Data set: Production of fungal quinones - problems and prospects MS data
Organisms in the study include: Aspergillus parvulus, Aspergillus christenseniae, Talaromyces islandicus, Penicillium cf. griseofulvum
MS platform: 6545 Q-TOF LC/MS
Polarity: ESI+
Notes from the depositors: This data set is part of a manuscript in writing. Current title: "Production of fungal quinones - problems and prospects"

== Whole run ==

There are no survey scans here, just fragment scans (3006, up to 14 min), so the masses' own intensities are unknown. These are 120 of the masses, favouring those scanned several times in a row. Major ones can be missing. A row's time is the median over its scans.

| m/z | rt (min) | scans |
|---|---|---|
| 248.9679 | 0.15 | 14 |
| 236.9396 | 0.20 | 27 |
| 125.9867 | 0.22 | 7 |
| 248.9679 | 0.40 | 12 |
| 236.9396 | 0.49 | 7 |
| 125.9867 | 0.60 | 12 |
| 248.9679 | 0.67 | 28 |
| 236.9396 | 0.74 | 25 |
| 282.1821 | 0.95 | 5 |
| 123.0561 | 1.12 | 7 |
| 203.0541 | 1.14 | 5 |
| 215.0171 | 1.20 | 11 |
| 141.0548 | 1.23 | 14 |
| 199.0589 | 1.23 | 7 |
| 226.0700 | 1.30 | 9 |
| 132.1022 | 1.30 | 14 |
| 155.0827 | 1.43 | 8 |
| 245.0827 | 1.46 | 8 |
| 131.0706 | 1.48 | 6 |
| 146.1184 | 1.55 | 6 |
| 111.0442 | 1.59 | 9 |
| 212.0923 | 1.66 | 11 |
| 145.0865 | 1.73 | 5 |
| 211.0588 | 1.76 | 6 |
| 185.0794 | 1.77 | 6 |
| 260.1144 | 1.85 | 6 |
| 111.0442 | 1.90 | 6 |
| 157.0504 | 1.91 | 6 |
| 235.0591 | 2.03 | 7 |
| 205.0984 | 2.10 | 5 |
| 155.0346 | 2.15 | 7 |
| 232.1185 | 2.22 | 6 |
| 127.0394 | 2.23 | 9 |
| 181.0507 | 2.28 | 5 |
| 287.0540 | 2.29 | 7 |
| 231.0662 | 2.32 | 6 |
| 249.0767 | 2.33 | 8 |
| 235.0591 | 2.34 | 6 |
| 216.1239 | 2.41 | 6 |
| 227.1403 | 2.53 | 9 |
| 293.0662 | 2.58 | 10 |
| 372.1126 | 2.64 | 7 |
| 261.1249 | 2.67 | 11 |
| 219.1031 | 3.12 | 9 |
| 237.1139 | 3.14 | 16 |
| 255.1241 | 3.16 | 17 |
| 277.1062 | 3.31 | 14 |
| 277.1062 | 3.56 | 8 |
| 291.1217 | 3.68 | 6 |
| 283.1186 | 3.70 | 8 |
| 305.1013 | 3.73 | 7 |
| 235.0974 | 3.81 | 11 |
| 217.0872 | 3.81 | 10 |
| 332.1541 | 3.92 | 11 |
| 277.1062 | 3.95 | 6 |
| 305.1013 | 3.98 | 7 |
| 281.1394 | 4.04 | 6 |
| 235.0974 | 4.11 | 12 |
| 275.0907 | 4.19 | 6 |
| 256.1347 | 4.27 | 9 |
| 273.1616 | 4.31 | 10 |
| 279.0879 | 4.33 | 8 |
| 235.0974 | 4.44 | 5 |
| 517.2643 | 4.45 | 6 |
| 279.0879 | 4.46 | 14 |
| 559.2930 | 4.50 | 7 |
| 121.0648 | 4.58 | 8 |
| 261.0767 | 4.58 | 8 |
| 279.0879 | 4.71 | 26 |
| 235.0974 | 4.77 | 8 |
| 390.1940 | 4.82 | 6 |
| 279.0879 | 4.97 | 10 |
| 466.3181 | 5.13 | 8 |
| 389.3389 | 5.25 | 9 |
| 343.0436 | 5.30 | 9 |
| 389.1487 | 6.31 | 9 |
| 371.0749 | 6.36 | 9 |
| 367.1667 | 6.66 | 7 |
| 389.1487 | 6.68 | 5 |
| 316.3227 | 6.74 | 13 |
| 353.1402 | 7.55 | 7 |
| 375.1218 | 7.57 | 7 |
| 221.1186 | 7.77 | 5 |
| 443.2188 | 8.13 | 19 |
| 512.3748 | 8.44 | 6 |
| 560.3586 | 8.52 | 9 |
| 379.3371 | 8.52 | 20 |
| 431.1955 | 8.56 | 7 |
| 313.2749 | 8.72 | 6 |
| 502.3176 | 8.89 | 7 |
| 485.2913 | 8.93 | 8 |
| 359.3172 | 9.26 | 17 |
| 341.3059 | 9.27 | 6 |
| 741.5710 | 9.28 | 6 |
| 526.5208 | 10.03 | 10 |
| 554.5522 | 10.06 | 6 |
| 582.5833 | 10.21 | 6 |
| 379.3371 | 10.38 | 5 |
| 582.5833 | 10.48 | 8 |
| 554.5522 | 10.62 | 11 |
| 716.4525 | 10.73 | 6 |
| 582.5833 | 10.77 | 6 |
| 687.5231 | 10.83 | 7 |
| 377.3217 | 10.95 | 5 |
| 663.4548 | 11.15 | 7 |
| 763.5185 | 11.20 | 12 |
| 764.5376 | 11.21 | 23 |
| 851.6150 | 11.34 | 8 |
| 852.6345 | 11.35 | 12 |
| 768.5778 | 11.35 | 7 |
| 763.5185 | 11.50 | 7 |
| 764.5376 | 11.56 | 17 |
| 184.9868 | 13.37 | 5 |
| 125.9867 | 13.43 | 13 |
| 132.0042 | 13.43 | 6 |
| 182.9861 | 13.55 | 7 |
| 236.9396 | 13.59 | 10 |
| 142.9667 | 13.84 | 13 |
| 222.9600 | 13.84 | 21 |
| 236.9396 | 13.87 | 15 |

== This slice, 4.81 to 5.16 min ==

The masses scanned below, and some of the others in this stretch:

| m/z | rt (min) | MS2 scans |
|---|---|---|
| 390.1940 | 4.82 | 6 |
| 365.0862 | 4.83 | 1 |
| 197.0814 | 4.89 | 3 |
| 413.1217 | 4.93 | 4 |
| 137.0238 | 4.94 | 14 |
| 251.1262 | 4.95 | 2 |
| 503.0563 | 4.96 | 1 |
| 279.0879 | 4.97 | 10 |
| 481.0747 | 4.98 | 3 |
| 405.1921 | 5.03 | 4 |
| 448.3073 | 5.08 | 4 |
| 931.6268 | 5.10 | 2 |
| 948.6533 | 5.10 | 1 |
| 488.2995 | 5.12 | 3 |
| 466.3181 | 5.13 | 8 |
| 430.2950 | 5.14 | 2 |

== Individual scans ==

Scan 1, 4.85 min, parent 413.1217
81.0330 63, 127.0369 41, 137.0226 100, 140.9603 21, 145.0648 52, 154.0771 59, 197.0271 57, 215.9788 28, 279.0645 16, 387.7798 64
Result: Tentative composition C20H22NaO8+.
Possible structures for C20H22O8 [M+Na]+ (probability):
- 6-(3,4-dihydroxybenzoyl)oxyhexyl 3,4-dihydroxybenzoate, O=C(OCCCCCCOC(=O)c1ccc(O)c(O)c1)c1ccc(O)c(O)c1, p=13%
- something else, p=87%
Peaks:
- 81.0330: C5H5O+
- 127.0369: C4H8NaO3+
- 137.0226: C7H5O3+
- 145.0648: C10H9O+
- 154.0771: C12H10+•
- 197.0271: C5H9O8+
- 279.0645: C17H11O4+

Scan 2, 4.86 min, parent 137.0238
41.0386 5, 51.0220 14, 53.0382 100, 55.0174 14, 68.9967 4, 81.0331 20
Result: Composition C7H5O3+; not identified further.
Peaks:
- 51.0220: C4H3+ loss of C3H2O3
- 53.0382: C4H5+ loss of C3O3
- 55.0174: C3H3O+ loss of C4H2O2
- 68.9967: C3HO2+ loss of C4H4O
- 81.0331: C5H5O+ loss of C2O2

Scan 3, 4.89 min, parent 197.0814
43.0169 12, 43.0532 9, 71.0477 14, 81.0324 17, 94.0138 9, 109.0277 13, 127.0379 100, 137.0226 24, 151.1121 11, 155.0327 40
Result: C10H13O4+; most likely C10H12O4 as [M+H]+. No structure assigned.
Possible structures for C10H12O4 [M+H]+ (probability):
- Maltyl isobutyrate, Cc1occc(=O)c1OC(=O)C(C)C, p=32%
- something else, p=68%
Peaks:
- 43.0169: C2H3O+
- 43.0532: C3H7+
- 81.0324: C5H5O+
- 109.0277: C6H5O2+ loss of C4H8O2
- 127.0379: C6H7O3+ loss of C4H6O
- 137.0226: C7H5O3+ loss of C3H8O
- 155.0327: C7H7O4+ loss of C3H6

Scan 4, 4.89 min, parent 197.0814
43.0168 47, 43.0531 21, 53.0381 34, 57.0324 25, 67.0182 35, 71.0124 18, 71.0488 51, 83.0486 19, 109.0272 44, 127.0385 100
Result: Likely Maltyl isobutyrate, Cc1occc(=O)c1OC(=O)C(C)C (C10H12O4, [M+H]+). Class: Pyrans.
Possible structures for C10H12O4 [M+H]+ (probability):
- Maltyl isobutyrate, Cc1occc(=O)c1OC(=O)C(C)C, p=72%
- (2-methyl-4-oxopyran-3-yl) butanoate, CCCC(=O)Oc1c(C)occc1=O, p=4%
- something else, p=24%
Peaks:
- 43.0168: C2H3O+
- 43.0531: C3H7+
- 53.0381: C4H5+
- 57.0324: C3H5O+
- 67.0182: C4H3O+
- 71.0124: C3H3O2+
- 71.0488: C4H7O+ (piece *C(=O)C(C)C)
- 83.0486: C5H7O+
- 109.0272: C6H5O2+ (piece *c1c(C)occc1=O)
- 127.0385: C6H7O3+ (piece *Oc1c(C)occc1=O)

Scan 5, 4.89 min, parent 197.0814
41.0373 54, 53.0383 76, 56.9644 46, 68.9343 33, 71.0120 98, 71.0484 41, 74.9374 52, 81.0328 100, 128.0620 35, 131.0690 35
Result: Composition C10H13O4+; not identified further.
Peaks:
- 53.0383: C4H5+
- 71.0120: C3H3O2+
- 71.0484: C4H7O+
- 81.0328: C5H5O+
- 131.0690: C6H11O3+ loss of C4H2O

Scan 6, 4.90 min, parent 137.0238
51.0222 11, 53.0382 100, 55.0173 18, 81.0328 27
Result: Composition C7H5O3+; not identified further.
Peaks:
- 51.0222: C4H3+ loss of C3H2O3
- 53.0382: C4H5+ loss of C3O3
- 55.0173: C3H3O+ loss of C4H2O2
- 81.0328: C5H5O+ loss of C2O2

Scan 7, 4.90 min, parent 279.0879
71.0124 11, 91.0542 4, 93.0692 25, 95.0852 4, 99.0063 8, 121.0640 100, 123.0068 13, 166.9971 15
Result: C14H15O6+; most likely C14H14O6 as [M+H]+. No structure assigned.
Peaks:
- 71.0124: C3H3O2+
- 91.0542: C7H7+
- 93.0692: C7H9+
- 95.0852: C7H11+
- 99.0063: C4H3O3+
- 121.0640: C8H9O+

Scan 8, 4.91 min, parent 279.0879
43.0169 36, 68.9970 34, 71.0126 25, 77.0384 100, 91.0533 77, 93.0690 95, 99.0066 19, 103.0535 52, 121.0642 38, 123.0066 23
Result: C14H15O6+; most likely C14H14O6 as [M+H]+. No structure assigned.
Peaks:
- 43.0169: C2H3O+
- 68.9970: C3HO2+
- 71.0126: C3H3O2+
- 77.0384: C6H5+
- 91.0533: C7H7+
- 93.0690: C7H9+
- 99.0066: C4H3O3+
- 103.0535: C8H7+
- 121.0642: C8H9O+

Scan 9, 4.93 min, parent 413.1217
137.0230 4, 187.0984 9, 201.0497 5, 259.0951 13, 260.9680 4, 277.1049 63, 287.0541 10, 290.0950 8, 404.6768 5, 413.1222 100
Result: Tentative composition C20H22NaO8+. This scan alone may not settle the call.
Peaks:
- 137.0230: C7H5O3+
- 259.0951: C15H15O4+
- 287.0541: C15H11O6+
- 413.1222: C20H22NaO8+ precursor

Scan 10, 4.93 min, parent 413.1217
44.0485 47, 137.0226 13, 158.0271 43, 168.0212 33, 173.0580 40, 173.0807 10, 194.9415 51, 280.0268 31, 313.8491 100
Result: Tentative composition C20H22NaO8+. This scan alone may not settle the call. Much of the strong signal is not assigned to this ion.

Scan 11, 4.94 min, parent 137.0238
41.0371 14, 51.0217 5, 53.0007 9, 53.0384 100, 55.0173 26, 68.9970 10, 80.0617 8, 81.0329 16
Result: Composition C7H5O3+; not identified further.
Peaks:
- 51.0217: C4H3+ loss of C3H2O3
- 53.0384: C4H5+ loss of C3O3
- 55.0173: C3H3O+ loss of C4H2O2
- 68.9970: C3HO2+ loss of C4H4O
- 81.0329: C5H5O+ loss of C2O2

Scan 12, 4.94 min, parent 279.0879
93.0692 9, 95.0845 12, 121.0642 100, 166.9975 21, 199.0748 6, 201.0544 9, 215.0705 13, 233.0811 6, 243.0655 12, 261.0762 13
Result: C14H15O6+; most likely C14H14O6 as [M+H]+. No structure assigned.
Possible structures for C14H14O6 [M+H]+ (probability):
- CC=CC=CC=CC(O)=C1C(=O)OC(CC(=O)O)C1=O (in silico), p=12%
- something else, p=88%
Peaks:
- 93.0692: C7H9+
- 95.0845: C7H11+
- 121.0642: C8H9O+
- 199.0748: C13H11O2+ loss of CH4O4
- 201.0544: C12H9O3+ loss of C2H6O3
- 215.0705: C13H11O3+ loss of CH2O2 + H2O
- 233.0811: C13H13O4+ loss of CH2O2
- 243.0655: C14H11O4+ loss of 2 H2O
- 261.0762: C14H13O5+ loss of H2O

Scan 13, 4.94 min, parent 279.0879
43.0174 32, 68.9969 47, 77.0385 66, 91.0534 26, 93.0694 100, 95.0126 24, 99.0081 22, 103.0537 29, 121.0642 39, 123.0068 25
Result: C14H15O6+; most likely C14H14O6 as [M+H]+. No structure assigned.
Peaks:
- 43.0174: C2H3O+
- 68.9969: C3HO2+
- 77.0385: C6H5+
- 91.0534: C7H7+
- 93.0694: C7H9+
- 95.0126: C5H3O2+
- 99.0081: C4H3O3+
- 103.0537: C8H7+
- 121.0642: C8H9O+

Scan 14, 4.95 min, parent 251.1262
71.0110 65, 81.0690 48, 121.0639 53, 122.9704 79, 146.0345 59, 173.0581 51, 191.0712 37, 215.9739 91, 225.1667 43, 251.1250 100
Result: Small ions: 81.0690 C6H9+. No formula scored well. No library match.

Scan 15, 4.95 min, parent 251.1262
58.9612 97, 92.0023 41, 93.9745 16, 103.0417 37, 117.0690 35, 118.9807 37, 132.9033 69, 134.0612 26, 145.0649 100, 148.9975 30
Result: Small ions: 117.0690 C9H9+. No formula scored well. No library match.

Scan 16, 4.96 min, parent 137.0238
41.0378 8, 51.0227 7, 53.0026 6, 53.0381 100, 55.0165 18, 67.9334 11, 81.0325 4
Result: Composition C7H5O3+; not identified further.
Peaks:
- 51.0227: C4H3+ loss of C3H2O3
- 53.0026: C3HO+ loss of C4H4O2
- 53.0381: C4H5+ loss of C3O3
- 81.0325: C5H5O+ loss of C2O2

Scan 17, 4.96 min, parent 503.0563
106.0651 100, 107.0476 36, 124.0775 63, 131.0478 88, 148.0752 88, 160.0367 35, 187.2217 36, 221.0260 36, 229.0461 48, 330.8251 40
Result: C20H20N2NaO8S2+; most likely C20H20N2O8S2 as [M+Na]+. No structure assigned. This ion alone may not settle the call.
Peaks:
- 106.0651: C7H8N+
- 131.0478: C9H7O+
- 148.0752: C9H10NO+
- 160.0367: C7H7NNaO2+

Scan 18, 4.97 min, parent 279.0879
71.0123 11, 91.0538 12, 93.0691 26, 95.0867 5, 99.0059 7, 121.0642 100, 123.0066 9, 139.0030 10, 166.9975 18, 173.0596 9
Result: C14H15O6+; most likely C14H14O6 as [M+H]+. No structure assigned.
Peaks:
- 71.0123: C3H3O2+
- 91.0538: C7H7+
- 93.0691: C7H9+
- 121.0642: C8H9O+
- 173.0596: C11H9O2+

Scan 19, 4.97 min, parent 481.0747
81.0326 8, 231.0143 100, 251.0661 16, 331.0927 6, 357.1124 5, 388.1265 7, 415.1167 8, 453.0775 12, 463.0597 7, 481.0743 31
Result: Appears at about the same time as scan 17, and together they fit one molecule, C20H20N2O8S2, as [M+Na]+ there and [M+H]+ here. So this ion is probably C20H21N2O8S2+.
Possible structures for C20H20N2O8S2 [M+H]+ (probability):
- Gliovirin, COc1ccc(C2SSC34CC56OC5C=CC(O)C6ON3C(=O)C2NC4=O)c(O)c1OC, p=9%
- Dithioaspergillazine A, COc1ccc2cc(NC(=O)C34CC5(O)C(C=CC(O)C5ON3)SS4)c(=O)oc2c1OC, p=7%
- something else, p=84%
Peaks:
- 81.0326: C5H5O+
- 231.0143: C9H11O3S2+
- 453.0775: C19H21N2O7S2+ loss of CO
- 463.0597: C20H19N2O7S2+ loss of H2O
- 481.0743: C20H21N2O8S2+ precursor

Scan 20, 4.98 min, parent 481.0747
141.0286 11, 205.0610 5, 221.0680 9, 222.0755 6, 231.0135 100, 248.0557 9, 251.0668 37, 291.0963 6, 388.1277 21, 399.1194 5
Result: Elutes with scan 17, and together they fit one molecule, C20H20N2O8S2, as [M+Na]+ there and [M+H]+ here. That would make the ion C20H21N2O8S2+.
Possible structures for C20H20N2O8S2 [M+H]+ (probability):
- Gliovirin, COc1ccc(C2SSC34CC56OC5C=CC(O)C6ON3C(=O)C2NC4=O)c(O)c1OC, p=32%
- COc1ccc(C=C2NC(=O)C34CC5(O)C(O)C=CC(SS3)C5ON4C2=O)c(O)c1OC, p=8%
- COc1cc(C2SSC34CC56OC5C=CC(O)C6ON3C(=O)C2N=C4O)cc(O)c1OC, p=6%
- something else, p=54%
Peaks:
- 141.0286: C5H5N2O3+
- 205.0610: C10H9N2O3+
- 222.0755: C11H12NO4+
- 399.1194: C20H19N2O7+ loss of H2OS2

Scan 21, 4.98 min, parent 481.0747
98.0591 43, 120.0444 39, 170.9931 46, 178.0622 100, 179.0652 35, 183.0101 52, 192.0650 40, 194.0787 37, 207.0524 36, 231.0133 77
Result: Comes out with scan 17, and together they fit one molecule, C20H20N2O8S2, as [M+Na]+ there and [M+H]+ here. So this ion is probably C20H21N2O8S2+.
Possible structures for C20H20N2O8S2 [M+H]+ (probability):
- Gliovirin, COc1ccc(C2SSC34CC56OC5C=CC(O)C6ON3C(=O)C2NC4=O)c(O)c1OC, p=33%
- COc1ccc(C2SC3NC(=O)C4(CC56OC5C=CC(O)C6ON4C3=O)S2)c(O)c1OC, p=9%
- something else, p=58%
Peaks:
- 98.0591: C5H8NO+
- 120.0444: C7H6NO+
- 170.9931: C7H7OS2+
- 178.0622: C10H10O3+•
- 183.0101: C8H7O3S+
- 192.0650: C10H10NO3+
- 207.0524: C10H9NO4+•

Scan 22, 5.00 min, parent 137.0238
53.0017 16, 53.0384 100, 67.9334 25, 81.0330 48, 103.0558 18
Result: Composition C7H5O3+; not identified further.
Possible structures for C7H4O3 [M+H]+ (probability):
- 2,5-dihydroxybicyclo[4.1.0]hepta-1,3,5-trien-7-one, O=c1c2c(O)ccc(O)c12, p=7%
- furo[2,3-b]pyran-6-one, O=c1ccc2ccoc2o1, p=5%
- O=c1ccoc2ccoc12 (in silico), p=4%
- furo[3,4-b]pyran-4-one, O=c1ccoc2cocc12, p=3%
- something else, p=81%
Peaks:
- 53.0017: C3HO+ loss of C4H4O2
- 53.0384: C4H5+ loss of C3O3
- 81.0330: C5H5O+ loss of C2O2

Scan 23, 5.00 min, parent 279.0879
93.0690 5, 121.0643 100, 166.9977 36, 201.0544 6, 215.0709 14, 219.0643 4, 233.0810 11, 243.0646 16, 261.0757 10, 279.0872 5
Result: C14H15O6+; most likely C14H14O6 as [M+H]+. No structure assigned.
Possible structures for C14H14O6 [M+H]+ (probability):
- CC=CC=CC=CC(O)=C1C(=O)OC(CC(=O)O)C1=O (in silico), p=12%
- something else, p=88%
Peaks:
- 93.0690: C7H9+
- 121.0643: C8H9O+
- 201.0544: C12H9O3+ loss of C2H6O3
- 219.0643: C12H11O4+ loss of C2H4O2
- 233.0810: C13H13O4+ loss of CH2O2
- 243.0646: C14H11O4+ loss of 2 H2O
- 261.0757: C14H13O5+ loss of H2O
- 279.0872: C14H15O6+ precursor

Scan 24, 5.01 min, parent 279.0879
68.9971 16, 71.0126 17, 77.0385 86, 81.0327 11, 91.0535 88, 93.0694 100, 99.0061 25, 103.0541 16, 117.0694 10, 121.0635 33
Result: C14H15O6+; most likely C14H14O6 as [M+H]+. No structure assigned.
Peaks:
- 68.9971: C3HO2+
- 71.0126: C3H3O2+
- 77.0385: C6H5+
- 81.0327: C5H5O+
- 91.0535: C7H7+
- 93.0694: C7H9+
- 103.0541: C8H7+
- 117.0694: C9H9+
- 121.0635: C8H9O+

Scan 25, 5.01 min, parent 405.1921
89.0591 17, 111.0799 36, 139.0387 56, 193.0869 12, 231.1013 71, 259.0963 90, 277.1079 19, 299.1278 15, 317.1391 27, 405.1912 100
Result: C22H29O7+; most likely C22H28O7 as [M+H]+. No structure assigned. Class: Furofurans.
Possible structures for C22H28O7 [M+H]+ (probability):
- Asteltoxin C, COc1cc(=O)oc(C=CC=CC=CC2OC3OC(C)C(C)(O)C3(C)C2O)c1C, p=12%
- something else, p=88%
Peaks:
- 89.0591: C4H9O2+
- 111.0799: C7H11O+
- 139.0387: C7H7O3+
- 231.1013: C14H15O3+
- 259.0963: C15H15O4+
- 299.1278: C18H19O4+
- 317.1391: C18H21O5+ loss of C4H8O2
- 405.1912: C22H29O7+ precursor

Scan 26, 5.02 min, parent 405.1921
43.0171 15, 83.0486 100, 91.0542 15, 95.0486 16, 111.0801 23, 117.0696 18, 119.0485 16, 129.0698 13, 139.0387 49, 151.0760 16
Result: C22H28O7, [M+H]+: Asteltoxin C or an isomer (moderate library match). COc1cc(=O)oc(C=CC=CC=CC2OC3OC(C)C(C)(O)C3(C)C2O)c1C. Belongs to Organoheterocyclic compounds / Furofurans.
Peaks:
- 43.0171: C2H3O+
- 83.0486: C5H7O+
- 91.0542: C7H7+
- 95.0486: C6H7O+
- 111.0801: C7H11O+
- 117.0696: C9H9+
- 119.0485: C8H7O+
- 129.0698: C10H9+
- 139.0387: C7H7O3+

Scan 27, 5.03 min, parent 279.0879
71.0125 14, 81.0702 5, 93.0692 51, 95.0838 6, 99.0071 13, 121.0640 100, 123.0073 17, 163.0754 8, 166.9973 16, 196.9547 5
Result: C14H15O6+; most likely C14H14O6 as [M+H]+. No structure assigned.
Peaks:
- 71.0125: C3H3O2+
- 81.0702: C6H9+
- 93.0692: C7H9+
- 99.0071: C4H3O3+
- 121.0640: C8H9O+
- 163.0754: C10H11O2+

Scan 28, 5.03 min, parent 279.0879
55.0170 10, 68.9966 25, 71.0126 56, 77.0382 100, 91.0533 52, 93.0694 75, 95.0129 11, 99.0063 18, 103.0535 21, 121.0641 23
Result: C14H15O6+; most likely C14H14O6 as [M+H]+. No structure assigned.
Peaks:
- 55.0170: C3H3O+
- 68.9966: C3HO2+
- 71.0126: C3H3O2+
- 77.0382: C6H5+
- 91.0533: C7H7+
- 93.0694: C7H9+
- 95.0129: C5H3O2+
- 99.0063: C4H3O3+
- 103.0535: C8H7+
- 121.0641: C8H9O+

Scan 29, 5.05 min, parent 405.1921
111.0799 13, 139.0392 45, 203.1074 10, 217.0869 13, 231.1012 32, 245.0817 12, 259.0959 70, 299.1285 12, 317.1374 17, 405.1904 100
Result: C22H29O7+; most likely C22H28O7 as [M+H]+. No structure assigned. Class: Furofurans.
Possible structures for C22H28O7 [M+H]+ (probability):
- Asteltoxin C, COc1cc(=O)oc(C=CC=CC=CC2OC3OC(C)C(C)(O)C3(C)C2O)c1C, p=12%
- something else, p=88%
Peaks:
- 111.0799: C7H11O+
- 139.0392: C7H7O3+
- 231.1012: C14H15O3+
- 259.0959: C15H15O4+
- 299.1285: C18H19O4+
- 317.1374: C18H21O5+ loss of C4H8O2
- 405.1904: C22H29O7+ precursor

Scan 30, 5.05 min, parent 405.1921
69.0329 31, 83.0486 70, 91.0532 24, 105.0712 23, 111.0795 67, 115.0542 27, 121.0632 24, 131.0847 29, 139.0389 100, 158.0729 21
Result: Tentatively Asteltoxin C, COc1cc(=O)oc(C=CC=CC=CC2OC3OC(C)C(C)(O)C3(C)C2O)c1C or a related isomer (C22H28O7, [M+H]+). Class: Furofurans.
Possible structures for C22H28O7 [M+H]+ (probability):
- Asteltoxin C, COc1cc(=O)oc(C=CC=CC=CC2OC3OC(C)C(C)(O)C3(C)C2O)c1C, p=23%
- COc1cc(C=CC=CC=CC2(C)OC3(C)C(C)OC(C)(C2O)C3O)oc(=O)c1, p=9%
- COc1cc(=O)oc(C=CC=CC=CC2OC3(C)C(C)OC(C)(C2O)C3O)c1C, p=6%
- something else, p=62%
Peaks:
- 69.0329: C4H5O+
- 83.0486: C5H7O+
- 91.0532: C7H7+
- 111.0795: C7H11O+
- 115.0542: C9H7+
- 131.0847: C10H11+
- 139.0389: C7H7O3+
- 158.0729: C11H10O+•

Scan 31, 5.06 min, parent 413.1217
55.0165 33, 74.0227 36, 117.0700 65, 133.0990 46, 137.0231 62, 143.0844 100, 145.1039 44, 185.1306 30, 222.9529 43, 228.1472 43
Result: Small ions: 143.0844 C11H11+, 117.0700 C9H9+, 74.0227 C2H4NO2+. No formula scored well. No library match.

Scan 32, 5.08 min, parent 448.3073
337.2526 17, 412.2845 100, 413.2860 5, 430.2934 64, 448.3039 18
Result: Composition C26H42NO5+; not identified further.
Peaks:
- 337.2526: C24H33O+
- 412.2845: C26H38NO3+ loss of 2 H2O
- 430.2934: C26H40NO4+ loss of H2O
- 448.3039: C26H42NO5+ precursor

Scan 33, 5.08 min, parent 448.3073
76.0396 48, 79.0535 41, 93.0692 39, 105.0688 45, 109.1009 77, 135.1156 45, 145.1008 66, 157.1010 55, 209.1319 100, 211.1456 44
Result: Composition C26H42NO5+; not identified further. Class: Steroids and steroid derivatives.
Peaks:
- 76.0396: C2H6NO2+
- 79.0535: C6H7+
- 93.0692: C7H9+
- 105.0688: C8H9+
- 109.1009: C8H13+
- 135.1156: C10H15+
- 145.1008: C11H13+
- 157.1010: C12H13+
- 209.1319: C16H17+

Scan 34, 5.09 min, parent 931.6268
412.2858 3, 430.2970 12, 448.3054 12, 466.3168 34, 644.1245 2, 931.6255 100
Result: Composition C52H87N2O12+; not identified further. Class: Steroids and steroid derivatives.
Peaks:
- 430.2970: C29H38N2O+•
- 448.3054: C26H42NO5+
- 931.6255: C52H87N2O12+ precursor

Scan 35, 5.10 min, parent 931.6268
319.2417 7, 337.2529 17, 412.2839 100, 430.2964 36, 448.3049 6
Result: Composition C52H87N2O12+; not identified further.
Peaks:
- 319.2417: C24H31+
- 337.2529: C24H33O+
- 412.2839: C26H38NO3+
- 448.3049: C26H42NO5+

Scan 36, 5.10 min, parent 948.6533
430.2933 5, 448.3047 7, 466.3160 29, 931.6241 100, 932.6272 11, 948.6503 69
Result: [2M+NH4]+ of C26H43NO6; probably glycocholic acid, CC(CCC(=O)NCC(=O)O)C1CCC2C3C(O)CC4CC(O)CCC4(C)C3CC(O)C12C or a near isomer. This ion alone may not settle the call.
Peaks:
- 430.2933: C26H40NO4+
- 448.3047: C26H42NO5+
- 466.3160: C26H44NO6+
- 931.6241: C52H87N2O12+ loss of NH3
- 948.6503: C52H90N3O12+ precursor

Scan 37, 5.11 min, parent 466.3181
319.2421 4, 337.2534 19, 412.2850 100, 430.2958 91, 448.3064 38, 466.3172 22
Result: Comes out with scan 36, and together they fit one molecule, C26H43NO6, as [2M+NH4]+ there and [M+H]+ here. Putatively glycocholic acid (C26H43NO6, [M+H]+): C(NC(=O)CCC(C)C1CCC2C3C(O)CC4CC(O)CCC4(C)C3CC(O)C12C)C(=O)O. Compound class: Lipids and lipid-like molecules > Steroids and steroid derivatives.
Peaks:
- 319.2421: C24H31+
- 337.2534: C24H33O+
- 412.2850: C26H38NO3+ loss of 3 H2O
- 430.2958: C26H40NO4+ loss of 2 H2O
- 448.3064: C26H42NO5+ loss of H2O
- 466.3172: C26H44NO6+ precursor

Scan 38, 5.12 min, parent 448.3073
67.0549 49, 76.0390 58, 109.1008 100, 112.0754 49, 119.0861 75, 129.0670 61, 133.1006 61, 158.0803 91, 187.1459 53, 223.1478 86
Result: Composition C26H42NO5+; not identified further. Class: Steroids and steroid derivatives.
Peaks:
- 67.0549: C5H7+
- 76.0390: C2H6NO2+
- 109.1008: C8H13+
- 112.0754: C6H10NO+
- 119.0861: C9H11+
- 133.1006: C10H13+
- 158.0803: C7H12NO3+
- 223.1478: C17H19+

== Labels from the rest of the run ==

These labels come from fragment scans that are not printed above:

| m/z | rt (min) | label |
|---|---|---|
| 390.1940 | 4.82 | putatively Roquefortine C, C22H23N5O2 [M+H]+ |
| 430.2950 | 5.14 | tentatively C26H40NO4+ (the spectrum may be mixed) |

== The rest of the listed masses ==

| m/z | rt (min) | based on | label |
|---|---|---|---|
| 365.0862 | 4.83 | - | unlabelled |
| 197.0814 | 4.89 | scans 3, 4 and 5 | likely Maltyl isobutyrate, C10H12O4 [M+H]+ |
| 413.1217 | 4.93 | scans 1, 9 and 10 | tentatively C20H22NaO8+ |
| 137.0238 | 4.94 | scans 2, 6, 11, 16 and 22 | C7H5O3+ |
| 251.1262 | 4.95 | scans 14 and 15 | unlabelled |
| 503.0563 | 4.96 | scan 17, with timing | probably [M+Na]+ of the molecule that gives 481.0747 (C20H20N2O8S2) |
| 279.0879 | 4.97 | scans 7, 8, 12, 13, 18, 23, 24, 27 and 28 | probably C14H14O6 [M+H]+ |
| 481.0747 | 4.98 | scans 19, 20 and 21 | probably C20H20N2O8S2 [M+H]+ |
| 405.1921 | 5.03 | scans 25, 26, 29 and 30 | tentatively Asteltoxin C or an isomer, C22H28O7 [M+H]+ |
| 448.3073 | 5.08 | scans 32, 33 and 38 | C26H42NO5+ |
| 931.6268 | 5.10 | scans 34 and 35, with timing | probably [2M+H]+ of the molecule that gives 466.3181 (putatively glycocholic acid) |
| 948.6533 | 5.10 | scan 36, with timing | probably [2M+NH4]+ of the molecule that gives 466.3181 (putatively glycocholic acid) |
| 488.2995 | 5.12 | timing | probably [M+Na]+ of the molecule that gives 466.3181 (putatively glycocholic acid) |
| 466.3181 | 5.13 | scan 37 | putatively glycocholic acid, C26H43NO6 [M+H]+ |

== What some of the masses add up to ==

- At 4.98 min, 2 masses probably come from one molecule, C20H20N2O8S2: 481.0747 [M+H]+ and 503.0563 [M+Na]+.
- At 5.13 min, 4 masses probably come from one molecule, putatively glycocholic acid (C26H43NO6): 466.3181 [M+H]+, 488.2995 [M+Na]+, 931.6268 [2M+H]+ and 948.6533 [2M+NH4]+.